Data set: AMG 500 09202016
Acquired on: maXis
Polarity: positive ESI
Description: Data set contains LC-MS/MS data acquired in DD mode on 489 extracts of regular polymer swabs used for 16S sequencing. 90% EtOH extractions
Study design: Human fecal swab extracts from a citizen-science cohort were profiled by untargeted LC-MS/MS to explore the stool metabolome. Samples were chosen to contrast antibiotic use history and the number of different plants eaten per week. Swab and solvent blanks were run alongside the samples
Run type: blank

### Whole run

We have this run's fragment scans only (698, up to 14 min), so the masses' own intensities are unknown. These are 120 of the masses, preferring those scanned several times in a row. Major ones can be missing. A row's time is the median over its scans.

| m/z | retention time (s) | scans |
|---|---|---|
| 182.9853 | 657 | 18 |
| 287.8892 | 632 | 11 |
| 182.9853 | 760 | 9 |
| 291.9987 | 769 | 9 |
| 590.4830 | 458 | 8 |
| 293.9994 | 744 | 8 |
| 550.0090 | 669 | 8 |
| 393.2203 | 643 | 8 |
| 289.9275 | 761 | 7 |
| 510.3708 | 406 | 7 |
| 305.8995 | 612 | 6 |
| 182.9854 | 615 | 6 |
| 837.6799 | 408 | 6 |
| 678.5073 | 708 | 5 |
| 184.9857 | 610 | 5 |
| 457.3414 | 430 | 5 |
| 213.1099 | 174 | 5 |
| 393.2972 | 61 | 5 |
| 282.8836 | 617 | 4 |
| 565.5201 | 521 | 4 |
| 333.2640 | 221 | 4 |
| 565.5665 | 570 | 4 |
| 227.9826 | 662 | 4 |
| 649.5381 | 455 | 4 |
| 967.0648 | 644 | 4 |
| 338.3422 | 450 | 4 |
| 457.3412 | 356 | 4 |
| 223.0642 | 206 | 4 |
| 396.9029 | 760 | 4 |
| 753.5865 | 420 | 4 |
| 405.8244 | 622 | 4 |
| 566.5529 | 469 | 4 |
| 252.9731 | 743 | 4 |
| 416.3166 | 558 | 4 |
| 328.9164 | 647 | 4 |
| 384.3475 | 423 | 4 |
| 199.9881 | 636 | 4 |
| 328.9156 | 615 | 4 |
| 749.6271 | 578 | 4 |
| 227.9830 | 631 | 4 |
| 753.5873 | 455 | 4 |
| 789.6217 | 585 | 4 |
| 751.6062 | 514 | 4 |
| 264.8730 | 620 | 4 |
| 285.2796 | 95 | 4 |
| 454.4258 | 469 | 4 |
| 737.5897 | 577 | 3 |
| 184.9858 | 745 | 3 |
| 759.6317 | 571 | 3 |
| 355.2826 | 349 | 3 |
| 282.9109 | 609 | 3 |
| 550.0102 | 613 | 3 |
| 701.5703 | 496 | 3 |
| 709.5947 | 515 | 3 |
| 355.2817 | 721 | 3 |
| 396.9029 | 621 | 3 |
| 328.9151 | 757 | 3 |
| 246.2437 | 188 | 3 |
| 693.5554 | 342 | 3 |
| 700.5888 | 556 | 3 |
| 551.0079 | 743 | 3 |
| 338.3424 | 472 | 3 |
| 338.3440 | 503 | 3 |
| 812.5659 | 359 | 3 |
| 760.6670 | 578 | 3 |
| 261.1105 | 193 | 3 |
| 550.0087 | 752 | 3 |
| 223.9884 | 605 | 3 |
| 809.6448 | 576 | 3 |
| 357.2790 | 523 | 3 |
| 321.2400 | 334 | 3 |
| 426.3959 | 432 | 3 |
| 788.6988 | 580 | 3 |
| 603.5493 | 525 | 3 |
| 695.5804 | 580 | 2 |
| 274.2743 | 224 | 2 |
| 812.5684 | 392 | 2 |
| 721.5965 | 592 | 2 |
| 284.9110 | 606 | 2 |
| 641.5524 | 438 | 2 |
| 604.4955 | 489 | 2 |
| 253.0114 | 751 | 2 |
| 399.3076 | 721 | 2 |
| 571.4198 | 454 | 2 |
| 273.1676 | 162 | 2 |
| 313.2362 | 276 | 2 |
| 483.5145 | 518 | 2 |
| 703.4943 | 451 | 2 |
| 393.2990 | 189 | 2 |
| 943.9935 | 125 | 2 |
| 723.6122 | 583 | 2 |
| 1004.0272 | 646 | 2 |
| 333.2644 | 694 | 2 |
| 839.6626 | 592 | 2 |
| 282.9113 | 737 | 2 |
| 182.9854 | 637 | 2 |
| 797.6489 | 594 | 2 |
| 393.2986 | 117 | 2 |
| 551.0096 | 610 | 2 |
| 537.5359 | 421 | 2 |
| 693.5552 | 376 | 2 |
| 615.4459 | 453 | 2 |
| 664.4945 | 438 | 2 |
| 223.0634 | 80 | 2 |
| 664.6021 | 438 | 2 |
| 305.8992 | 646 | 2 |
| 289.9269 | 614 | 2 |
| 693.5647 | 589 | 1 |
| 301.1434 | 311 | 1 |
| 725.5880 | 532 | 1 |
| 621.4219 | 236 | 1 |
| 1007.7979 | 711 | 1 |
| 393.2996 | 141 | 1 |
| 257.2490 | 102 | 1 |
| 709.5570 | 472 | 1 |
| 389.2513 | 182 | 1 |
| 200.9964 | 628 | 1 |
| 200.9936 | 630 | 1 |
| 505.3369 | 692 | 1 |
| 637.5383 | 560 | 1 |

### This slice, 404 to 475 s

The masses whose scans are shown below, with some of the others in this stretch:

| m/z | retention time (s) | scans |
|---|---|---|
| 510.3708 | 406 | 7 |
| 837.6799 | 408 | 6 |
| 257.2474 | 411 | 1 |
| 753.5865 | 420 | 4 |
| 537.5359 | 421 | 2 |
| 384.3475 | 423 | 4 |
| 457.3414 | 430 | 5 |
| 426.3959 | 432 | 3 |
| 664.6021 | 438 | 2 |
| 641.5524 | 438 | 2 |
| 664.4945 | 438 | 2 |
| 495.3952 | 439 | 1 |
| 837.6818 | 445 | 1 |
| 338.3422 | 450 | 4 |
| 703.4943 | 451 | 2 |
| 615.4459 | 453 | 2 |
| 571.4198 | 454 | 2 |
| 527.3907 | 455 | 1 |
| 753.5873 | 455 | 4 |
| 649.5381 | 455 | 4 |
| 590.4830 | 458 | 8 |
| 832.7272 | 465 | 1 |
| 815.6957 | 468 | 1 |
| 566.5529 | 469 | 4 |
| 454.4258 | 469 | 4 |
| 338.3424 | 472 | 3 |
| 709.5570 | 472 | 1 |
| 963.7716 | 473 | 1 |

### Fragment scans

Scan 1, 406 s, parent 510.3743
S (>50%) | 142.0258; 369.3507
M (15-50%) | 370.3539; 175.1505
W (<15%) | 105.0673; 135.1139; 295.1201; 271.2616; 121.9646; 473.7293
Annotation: Tentatively CC(C)CCCC(C)C1CCC2C3CC=C4CC(OP(=O)(O)OCCN)CCC4(C)C3CCC12C or a related isomer (C29H52NO4P, [M+H]+). Confidence 0.68. Class: Steroids and steroid derivatives. A better scan would help confirm this.
Chance of each structure for C29H52NO4P [M+H]+: CC(C)CCCC(C)C1CCC2C3CC=C4CC(OP(=O)(O)OCCN)CCC4(C)C3CCC12C (0.28); not listed (0.72)
Fragment ions: 369.3507: C27H45+; 142.0258: C2H9NO4P+; 121.9646: CHNO4P+

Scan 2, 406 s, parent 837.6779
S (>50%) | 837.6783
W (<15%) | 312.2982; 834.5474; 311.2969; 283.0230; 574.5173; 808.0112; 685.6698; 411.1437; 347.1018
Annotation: Unassigned.

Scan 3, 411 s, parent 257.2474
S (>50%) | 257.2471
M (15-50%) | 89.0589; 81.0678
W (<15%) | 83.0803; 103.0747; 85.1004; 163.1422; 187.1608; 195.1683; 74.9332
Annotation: Tentatively Palmitic acid, CCCCCCCCCCCCCCCC(=O)O or a related isomer (C16H32O2, [M+H]+).

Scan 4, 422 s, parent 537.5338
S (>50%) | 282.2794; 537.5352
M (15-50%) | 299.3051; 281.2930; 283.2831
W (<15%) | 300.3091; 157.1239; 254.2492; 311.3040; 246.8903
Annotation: Best ion formula, uncertain: C34H69N2O2+. This spectrum alone may not be enough to confirm it. Confidence 0.62.
Chance of each structure for C34H68N2O2 [M+H]+: N-[2-(hexadecanoylamino)ethyl]hexadecanamide, CCCCCCCCCCCCCCCC(=O)NCCNC(=O)CCCCCCCCCCCCCCC (0.36); not listed (0.64)
Fragment ions: 537.5352: precursor; 311.3040: C19H39N2O+; 299.3051: C18H39N2O+; 282.2794: C18H36NO+; 281.2930: C18H37N2+

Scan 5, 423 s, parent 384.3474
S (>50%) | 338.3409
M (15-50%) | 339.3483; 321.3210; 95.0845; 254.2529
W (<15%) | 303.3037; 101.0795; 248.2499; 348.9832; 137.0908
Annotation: Ion formula C23H46NO3+; adduct and structure open. Confidence 0.99.
Fragment ions: 338.3409: C22H44NO+ (CH2O2 lost); 303.3037: C22H39+; 95.0845: C7H11+

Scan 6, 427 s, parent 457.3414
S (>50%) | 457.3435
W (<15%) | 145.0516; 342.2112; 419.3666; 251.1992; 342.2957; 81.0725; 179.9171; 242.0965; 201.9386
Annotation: Best ion formula, uncertain: C24H51NaO4P+. This ion alone may not settle the call.

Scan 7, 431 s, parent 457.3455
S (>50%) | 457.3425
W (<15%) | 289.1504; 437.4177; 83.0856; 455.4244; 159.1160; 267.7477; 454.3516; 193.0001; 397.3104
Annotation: Unknown.

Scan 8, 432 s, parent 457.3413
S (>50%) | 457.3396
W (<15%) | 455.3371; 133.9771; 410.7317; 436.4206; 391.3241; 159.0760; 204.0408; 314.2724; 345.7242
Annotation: Best ion formula, uncertain: C24H51NaO4P+. This ion alone may not settle the call.

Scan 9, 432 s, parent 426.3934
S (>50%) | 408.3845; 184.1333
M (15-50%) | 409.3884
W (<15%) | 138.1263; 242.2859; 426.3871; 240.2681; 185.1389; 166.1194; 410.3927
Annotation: Best ion formula, uncertain: C26H52NO3+. A better scan would help confirm this. Confidence 0.78.
Fragment ions: 408.3845: C26H50NO2+ (H2O lost); 240.2681: C16H34N+; 184.1333: C10H18NO2+

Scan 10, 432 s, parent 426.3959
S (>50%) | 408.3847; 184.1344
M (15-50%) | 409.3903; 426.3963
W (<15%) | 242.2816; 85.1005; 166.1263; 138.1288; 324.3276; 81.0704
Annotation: Best ion formula, uncertain: C26H52NO3+. A better scan would help confirm this. Confidence 0.57.
Fragment ions: 426.3963: precursor; 408.3847: C26H50NO2+ (H2O lost); 324.3276: C21H42NO+; 85.1005: C6H13+; 81.0704: C6H9+

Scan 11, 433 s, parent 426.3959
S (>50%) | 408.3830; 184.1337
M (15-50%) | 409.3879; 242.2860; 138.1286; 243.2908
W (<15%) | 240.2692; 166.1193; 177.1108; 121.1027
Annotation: Best ion formula, uncertain: C26H52NO3+. A better scan would help confirm this. Confidence 0.67.
Fragment ions: 408.3830: C26H50NO2+ (H2O lost); 240.2692: C16H34N+; 184.1337: C10H18NO2+; 138.1286: C9H16N+

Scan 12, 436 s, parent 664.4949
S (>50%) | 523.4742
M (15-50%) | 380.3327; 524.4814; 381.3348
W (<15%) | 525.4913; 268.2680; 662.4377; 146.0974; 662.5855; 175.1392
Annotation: PE 30:0, C35H70NO8P, [M+H]+; phosphatidylethanolamine by its class-specific fragments. Sum composition; the individual chains are not resolved.
Fragment ions: 523.4742: C33H63O4+

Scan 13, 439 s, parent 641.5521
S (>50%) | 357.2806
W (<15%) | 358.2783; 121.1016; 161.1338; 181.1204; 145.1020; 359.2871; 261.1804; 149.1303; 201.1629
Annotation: Unknown.

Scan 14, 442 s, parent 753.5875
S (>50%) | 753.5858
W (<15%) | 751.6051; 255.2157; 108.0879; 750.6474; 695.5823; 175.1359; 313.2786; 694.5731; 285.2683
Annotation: Unknown.

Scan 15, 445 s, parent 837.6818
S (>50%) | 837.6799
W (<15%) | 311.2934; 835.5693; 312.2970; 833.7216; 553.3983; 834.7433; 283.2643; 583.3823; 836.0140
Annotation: Best ion formula, uncertain: C48H94NaO9+.

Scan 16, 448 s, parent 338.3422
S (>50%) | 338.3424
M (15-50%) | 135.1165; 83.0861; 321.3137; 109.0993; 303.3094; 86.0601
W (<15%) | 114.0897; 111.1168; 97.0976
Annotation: Ion formula C22H44NO+; adduct and structure open. A better scan would help confirm this.

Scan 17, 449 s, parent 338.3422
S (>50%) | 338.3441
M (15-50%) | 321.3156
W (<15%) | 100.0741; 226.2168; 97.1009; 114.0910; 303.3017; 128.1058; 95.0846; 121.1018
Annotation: Mass differences fit NH3 to 321.3156.

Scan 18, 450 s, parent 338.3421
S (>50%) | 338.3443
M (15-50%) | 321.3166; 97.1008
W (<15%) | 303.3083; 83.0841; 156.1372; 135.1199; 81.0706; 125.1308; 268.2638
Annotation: Mass differences fit NH3 to 321.3166.

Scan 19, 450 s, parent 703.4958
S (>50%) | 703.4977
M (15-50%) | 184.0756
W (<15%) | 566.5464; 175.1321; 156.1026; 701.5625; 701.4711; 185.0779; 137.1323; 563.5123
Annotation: Unknown.

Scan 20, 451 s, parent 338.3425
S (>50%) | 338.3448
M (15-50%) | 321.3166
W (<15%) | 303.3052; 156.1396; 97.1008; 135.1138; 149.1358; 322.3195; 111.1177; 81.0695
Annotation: Mass differences fit NH3 to 321.3166, H2O + NH3 to 303.3052.

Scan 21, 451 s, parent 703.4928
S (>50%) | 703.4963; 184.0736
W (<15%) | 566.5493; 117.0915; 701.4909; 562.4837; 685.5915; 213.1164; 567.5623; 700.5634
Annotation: Not annotated.

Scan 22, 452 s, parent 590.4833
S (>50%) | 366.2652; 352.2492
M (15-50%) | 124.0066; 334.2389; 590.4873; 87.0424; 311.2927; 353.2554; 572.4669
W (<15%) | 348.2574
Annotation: Ion C33H68NO5S+, likely [M+H]+ of C33H67NO5S; structure open. Confidence 0.75. Class: Fatty Acyls.
Chance of each structure for C33H67NO5S [M+H]+: CC(C)CCCCCCCCCCCCC(O)C(CS(=O)(=O)O)NC(=O)CCCCCCCCCCCC(C)C (0.09); 2-(hexadecanoylamino)-3-hydroxyheptadecane-1-sulfonic acid, CCCCCCCCCCCCCCCC(=O)NC(CS(=O)(=O)O)C(O)CCCCCCCCCCCCCC (0.04); 3-hydroxy-2-(pentadecanoylamino)octadecane-1-sulfonic acid, CCCCCCCCCCCCCCCC(O)C(CS(=O)(=O)O)NC(=O)CCCCCCCCCCCCCC (0.04); not listed (0.83)
Fragment ions: 590.4873: precursor; 572.4669: C33H66NO4S+ (H2O lost); 366.2652: C18H40NO4S+; 352.2492: C17H38NO4S+; 348.2574: C18H38NO3S+; 334.2389: C17H36NO3S+; 311.2927: C20H39O2+; 124.0066: C2H6NO3S+

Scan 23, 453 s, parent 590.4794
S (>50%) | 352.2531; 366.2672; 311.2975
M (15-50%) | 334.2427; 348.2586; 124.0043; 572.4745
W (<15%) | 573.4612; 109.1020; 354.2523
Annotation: [M+H]+ of C33H67NO5S; probably 3-hydroxy-2-(pentadecanoylamino)octadecane-1-sulfonic acid, CCCCCCCCCCCCCCCC(O)C(CS(=O)(=O)O)NC(=O)CCCCCCCCCCCCCC or a near isomer. Confidence 0.70. Class: Fatty Acyls. A better scan would help confirm this.
Fragment ions: 366.2672: C18H40NO4S+; 352.2531: C17H38NO4S+; 334.2427: C17H36NO3S+; 109.1020: C8H13+

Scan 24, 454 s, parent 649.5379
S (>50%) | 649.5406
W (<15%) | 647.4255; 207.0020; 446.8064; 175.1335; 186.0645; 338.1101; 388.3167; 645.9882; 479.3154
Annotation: No confident match or formula.

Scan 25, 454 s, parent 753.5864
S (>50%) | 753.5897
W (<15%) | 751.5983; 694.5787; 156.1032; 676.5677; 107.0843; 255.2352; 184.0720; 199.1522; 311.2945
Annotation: Unknown.

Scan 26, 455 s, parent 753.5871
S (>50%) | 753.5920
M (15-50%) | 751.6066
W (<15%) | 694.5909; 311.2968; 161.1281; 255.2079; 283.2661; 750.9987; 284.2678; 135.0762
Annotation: Unassigned.

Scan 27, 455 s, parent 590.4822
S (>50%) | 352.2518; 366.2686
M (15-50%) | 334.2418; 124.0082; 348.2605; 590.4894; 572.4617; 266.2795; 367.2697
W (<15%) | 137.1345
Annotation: [M+H]+ of C33H67NO5S; probably 3-hydroxy-2-(pentadecanoylamino)octadecane-1-sulfonic acid, CCCCCCCCCCCCCCCC(O)C(CS(=O)(=O)O)NC(=O)CCCCCCCCCCCCCC or a near isomer. Confidence 0.70. Class: Fatty Acyls. A better scan would help confirm this.
Fragment ions: 366.2686: C18H40NO4S+; 352.2518: C17H38NO4S+; 334.2418: C17H36NO3S+

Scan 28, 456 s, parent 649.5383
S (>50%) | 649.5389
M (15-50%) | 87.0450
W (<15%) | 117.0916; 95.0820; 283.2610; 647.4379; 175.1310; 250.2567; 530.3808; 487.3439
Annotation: Not annotated.

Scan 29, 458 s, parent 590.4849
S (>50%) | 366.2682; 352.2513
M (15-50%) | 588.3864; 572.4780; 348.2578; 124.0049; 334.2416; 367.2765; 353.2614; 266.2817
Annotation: Tentatively 3-hydroxy-2-(pentadecanoylamino)octadecane-1-sulfonic acid, CCCCCCCCCCCCCCCC(O)C(CS(=O)(=O)O)NC(=O)CCCCCCCCCCCCCC or a related isomer (C33H67NO5S, [M+H]+). A better scan would help confirm this. Confidence 0.66.
Fragment ions: 366.2682: C18H40NO4S+; 352.2513: C17H38NO4S+; 348.2578: C18H38NO3S+; 334.2416: C17H36NO3S+

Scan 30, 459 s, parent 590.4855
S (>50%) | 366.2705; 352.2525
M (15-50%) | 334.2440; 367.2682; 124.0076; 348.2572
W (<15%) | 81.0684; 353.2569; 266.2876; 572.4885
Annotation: Best ion formula, uncertain: C33H68NO5S+. A better scan would help confirm this.

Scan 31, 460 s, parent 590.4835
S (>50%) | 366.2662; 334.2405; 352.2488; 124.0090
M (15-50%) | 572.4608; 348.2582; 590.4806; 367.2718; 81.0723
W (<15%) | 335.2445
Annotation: Tentatively 3-hydroxy-2-(pentadecanoylamino)octadecane-1-sulfonic acid, CCCCCCCCCCCCCCCC(O)C(CS(=O)(=O)O)NC(=O)CCCCCCCCCCCCCC or a related isomer (C33H67NO5S, [M+H]+). A better scan would help confirm this. Confidence 0.65.
Fragment ions: 590.4806: precursor; 366.2662: C18H40NO4S+; 352.2488: C17H38NO4S+; 348.2582: C18H38NO3S+; 334.2405: C17H36NO3S+

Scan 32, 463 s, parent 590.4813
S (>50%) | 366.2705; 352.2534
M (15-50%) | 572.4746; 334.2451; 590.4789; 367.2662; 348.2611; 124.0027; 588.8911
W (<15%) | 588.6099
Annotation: Best ion formula, uncertain: C33H68NO5S+. A better scan would help confirm this.

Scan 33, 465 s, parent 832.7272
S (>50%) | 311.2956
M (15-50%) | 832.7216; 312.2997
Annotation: Best ion formula, uncertain: C48H98NO9+. A better scan would help confirm this. Confidence 0.69.
Chance of each structure for C48H94O9 [M+NH4]+: CCCCCCCCCCCCCCCCCC(=O)OCCOCCOCCOCCOCCOCCOC(=O)CCCCCCCCCCCCCCCCC (0.37); not listed (0.63)
Fragment ions: 832.7216: precursor; 311.2956: C20H39O2+

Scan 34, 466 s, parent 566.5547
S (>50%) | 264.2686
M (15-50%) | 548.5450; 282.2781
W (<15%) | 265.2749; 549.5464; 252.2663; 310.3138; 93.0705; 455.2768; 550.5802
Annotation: Tentatively the lipid Cer 36:1;O2 (C36H71NO3, [M+H]+). Confidence 0.65.
Fragment ions: 282.2781: C18H36NO+; 264.2686: C18H34N+; 93.0705: C7H9+

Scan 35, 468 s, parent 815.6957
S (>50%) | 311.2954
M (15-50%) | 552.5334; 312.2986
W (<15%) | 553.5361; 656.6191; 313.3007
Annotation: Best ion formula, uncertain: C48H95O9+. This ion alone may not settle the call. Confidence 0.58.
Fragment ions: 311.2954: C20H39O2+

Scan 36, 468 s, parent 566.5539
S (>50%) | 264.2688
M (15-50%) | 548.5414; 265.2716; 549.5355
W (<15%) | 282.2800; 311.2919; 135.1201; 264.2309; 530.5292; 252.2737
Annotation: ceramide; Cer 18:1;O2/18:0; C36H71NO3; [M+H]+. Double-bond positions are not determined.
Fragment ions: 548.5414: C36H70NO2+ (H2O lost); 530.5292: C36H68NO+ (2 H2O lost); 311.2919: C20H39O2+; 282.2800: C18H36NO+; 264.2688: C18H34N+; 264.2309: C17H30NO+

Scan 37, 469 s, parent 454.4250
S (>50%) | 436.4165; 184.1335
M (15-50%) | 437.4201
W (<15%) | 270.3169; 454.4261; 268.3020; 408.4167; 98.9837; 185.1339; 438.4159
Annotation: Tentatively 10-(octadecylamino)-10-oxodecanoic acid, CCCCCCCCCCCCCCCCCCNC(=O)CCCCCCCCC(=O)O or a related isomer (C28H55NO3, [M+H]+). Confidence 0.66. Class: Fatty Acyls.
Fragment ions: 454.4261: precursor; 436.4165: C28H54NO2+ (H2O lost); 408.4167: C27H54NO+ (CH2O2 lost); 270.3169: C18H40N+; 184.1335: C10H18NO2+

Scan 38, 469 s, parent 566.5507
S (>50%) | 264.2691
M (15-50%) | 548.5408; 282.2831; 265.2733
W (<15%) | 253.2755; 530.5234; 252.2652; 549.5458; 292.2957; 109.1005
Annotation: Best ion formula, uncertain: C36H72NO3+. This ion alone may not settle the call. Confidence 0.51.
Fragment ions: 548.5408: C36H70NO2+ (H2O lost); 264.2691: C18H34N+; 109.1005: C8H13+

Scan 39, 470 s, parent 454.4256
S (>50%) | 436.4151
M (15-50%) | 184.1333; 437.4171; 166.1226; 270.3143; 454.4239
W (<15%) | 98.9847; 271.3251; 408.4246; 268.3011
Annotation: Tentatively 10-(octadecylamino)-10-oxodecanoic acid, CCCCCCCCCCCCCCCCCCNC(=O)CCCCCCCCC(=O)O or a related isomer (C28H55NO3, [M+H]+). Confidence 0.65. Class: Fatty Acyls.
Fragment ions: 454.4239: precursor; 436.4151: C28H54NO2+ (H2O lost); 270.3143: C18H40N+; 268.3011: C18H38N+; 184.1333: C10H18NO2+; 166.1226: C10H16NO+

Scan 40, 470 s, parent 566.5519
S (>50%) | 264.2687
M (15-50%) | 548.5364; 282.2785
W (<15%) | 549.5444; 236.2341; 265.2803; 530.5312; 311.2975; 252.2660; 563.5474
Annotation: Level 3: Cer 18:1;O2/18:0 | C36H71NO3 | [M+H]+.
Fragment ions: 548.5364: C36H70NO2+ (H2O lost); 530.5312: C36H68NO+ (2 H2O lost); 282.2785: C18H36NO+; 264.2687: C18H34N+

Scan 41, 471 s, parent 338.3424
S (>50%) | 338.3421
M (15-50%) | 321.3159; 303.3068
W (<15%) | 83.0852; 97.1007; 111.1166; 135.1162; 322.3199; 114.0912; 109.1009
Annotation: Tentatively the lipid FA 22:1 amide (C22H43NO, [M+H]+). Confidence 0.53.
Fragment ions: 338.3421: precursor; 321.3159: C22H41O+ (NH3 lost); 135.1162: C10H15+; 114.0912: C6H12NO+; 111.1166: C8H15+; 109.1009: C8H13+; 97.1007: C7H13+; 83.0852: C6H11+

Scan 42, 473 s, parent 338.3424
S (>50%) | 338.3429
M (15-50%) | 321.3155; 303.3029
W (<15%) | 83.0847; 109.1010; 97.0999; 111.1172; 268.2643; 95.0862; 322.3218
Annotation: Ion C22H44NO+, likely [M+H]+ of C22H43NO; structure open. Confidence 0.95. Class: Fatty Acyls.
Fragment ions: 338.3429: precursor; 321.3155: C22H41O+ (NH3 lost); 303.3029: C22H39+ (H2O + NH3 lost); 268.2643: C17H34NO+ (C5H10 lost); 111.1172: C8H15+; 109.1010: C8H13+; 95.0862: C7H11+; 83.0847: C6H11+

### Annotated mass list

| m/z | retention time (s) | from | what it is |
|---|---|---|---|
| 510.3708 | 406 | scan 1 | tentatively CC(C)CCCC(C)C1CCC2C3CC=C4CC(OP(=O)(O)OCCN)CCC4(C)C3CCC12C or an isomer, C29H52NO4P [M+H]+ |
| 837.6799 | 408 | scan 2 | unknown |
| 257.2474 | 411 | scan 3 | tentatively Palmitic acid or an isomer, C16H32O2 [M+H]+ |
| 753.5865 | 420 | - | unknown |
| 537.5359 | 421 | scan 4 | tentatively C34H69N2O2+ |
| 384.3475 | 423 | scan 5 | C23H46NO3+ |
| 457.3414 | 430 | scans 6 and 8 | tentatively C24H51NaO4P+ |
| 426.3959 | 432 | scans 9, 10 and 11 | tentatively C26H52NO3+ |
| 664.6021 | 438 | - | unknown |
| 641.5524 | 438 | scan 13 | unknown |
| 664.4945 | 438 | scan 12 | PE 30:0, C35H70NO8P [M+H]+ |
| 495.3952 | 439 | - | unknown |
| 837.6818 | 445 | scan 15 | tentatively C48H94NaO9+ |
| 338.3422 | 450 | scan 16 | probably C22H44NO+ |
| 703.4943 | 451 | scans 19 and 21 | unknown |
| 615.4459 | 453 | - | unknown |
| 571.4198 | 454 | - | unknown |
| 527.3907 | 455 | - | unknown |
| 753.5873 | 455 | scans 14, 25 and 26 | unknown |
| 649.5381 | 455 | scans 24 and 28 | unknown |
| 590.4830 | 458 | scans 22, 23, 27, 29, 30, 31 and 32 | likely 3-hydroxy-2-(pentadecanoylamino)octadecane-1-sulfonic acid or an isomer, C33H67NO5S [M+H]+ |
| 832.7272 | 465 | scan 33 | tentatively C48H98NO9+ |
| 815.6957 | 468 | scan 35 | tentatively C48H95O9+ |
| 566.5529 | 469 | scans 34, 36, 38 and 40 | Cer 18:1;O2/18:0, C36H71NO3 [M+H]+ |
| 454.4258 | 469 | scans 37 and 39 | tentatively 10-(octadecylamino)-10-oxodecanoic acid or an isomer, C28H55NO3 [M+H]+, usually a lab contaminant |
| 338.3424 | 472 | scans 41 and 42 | tentatively FA 22:1 amide, C22H43NO [M+H]+, usually a lab contaminant |
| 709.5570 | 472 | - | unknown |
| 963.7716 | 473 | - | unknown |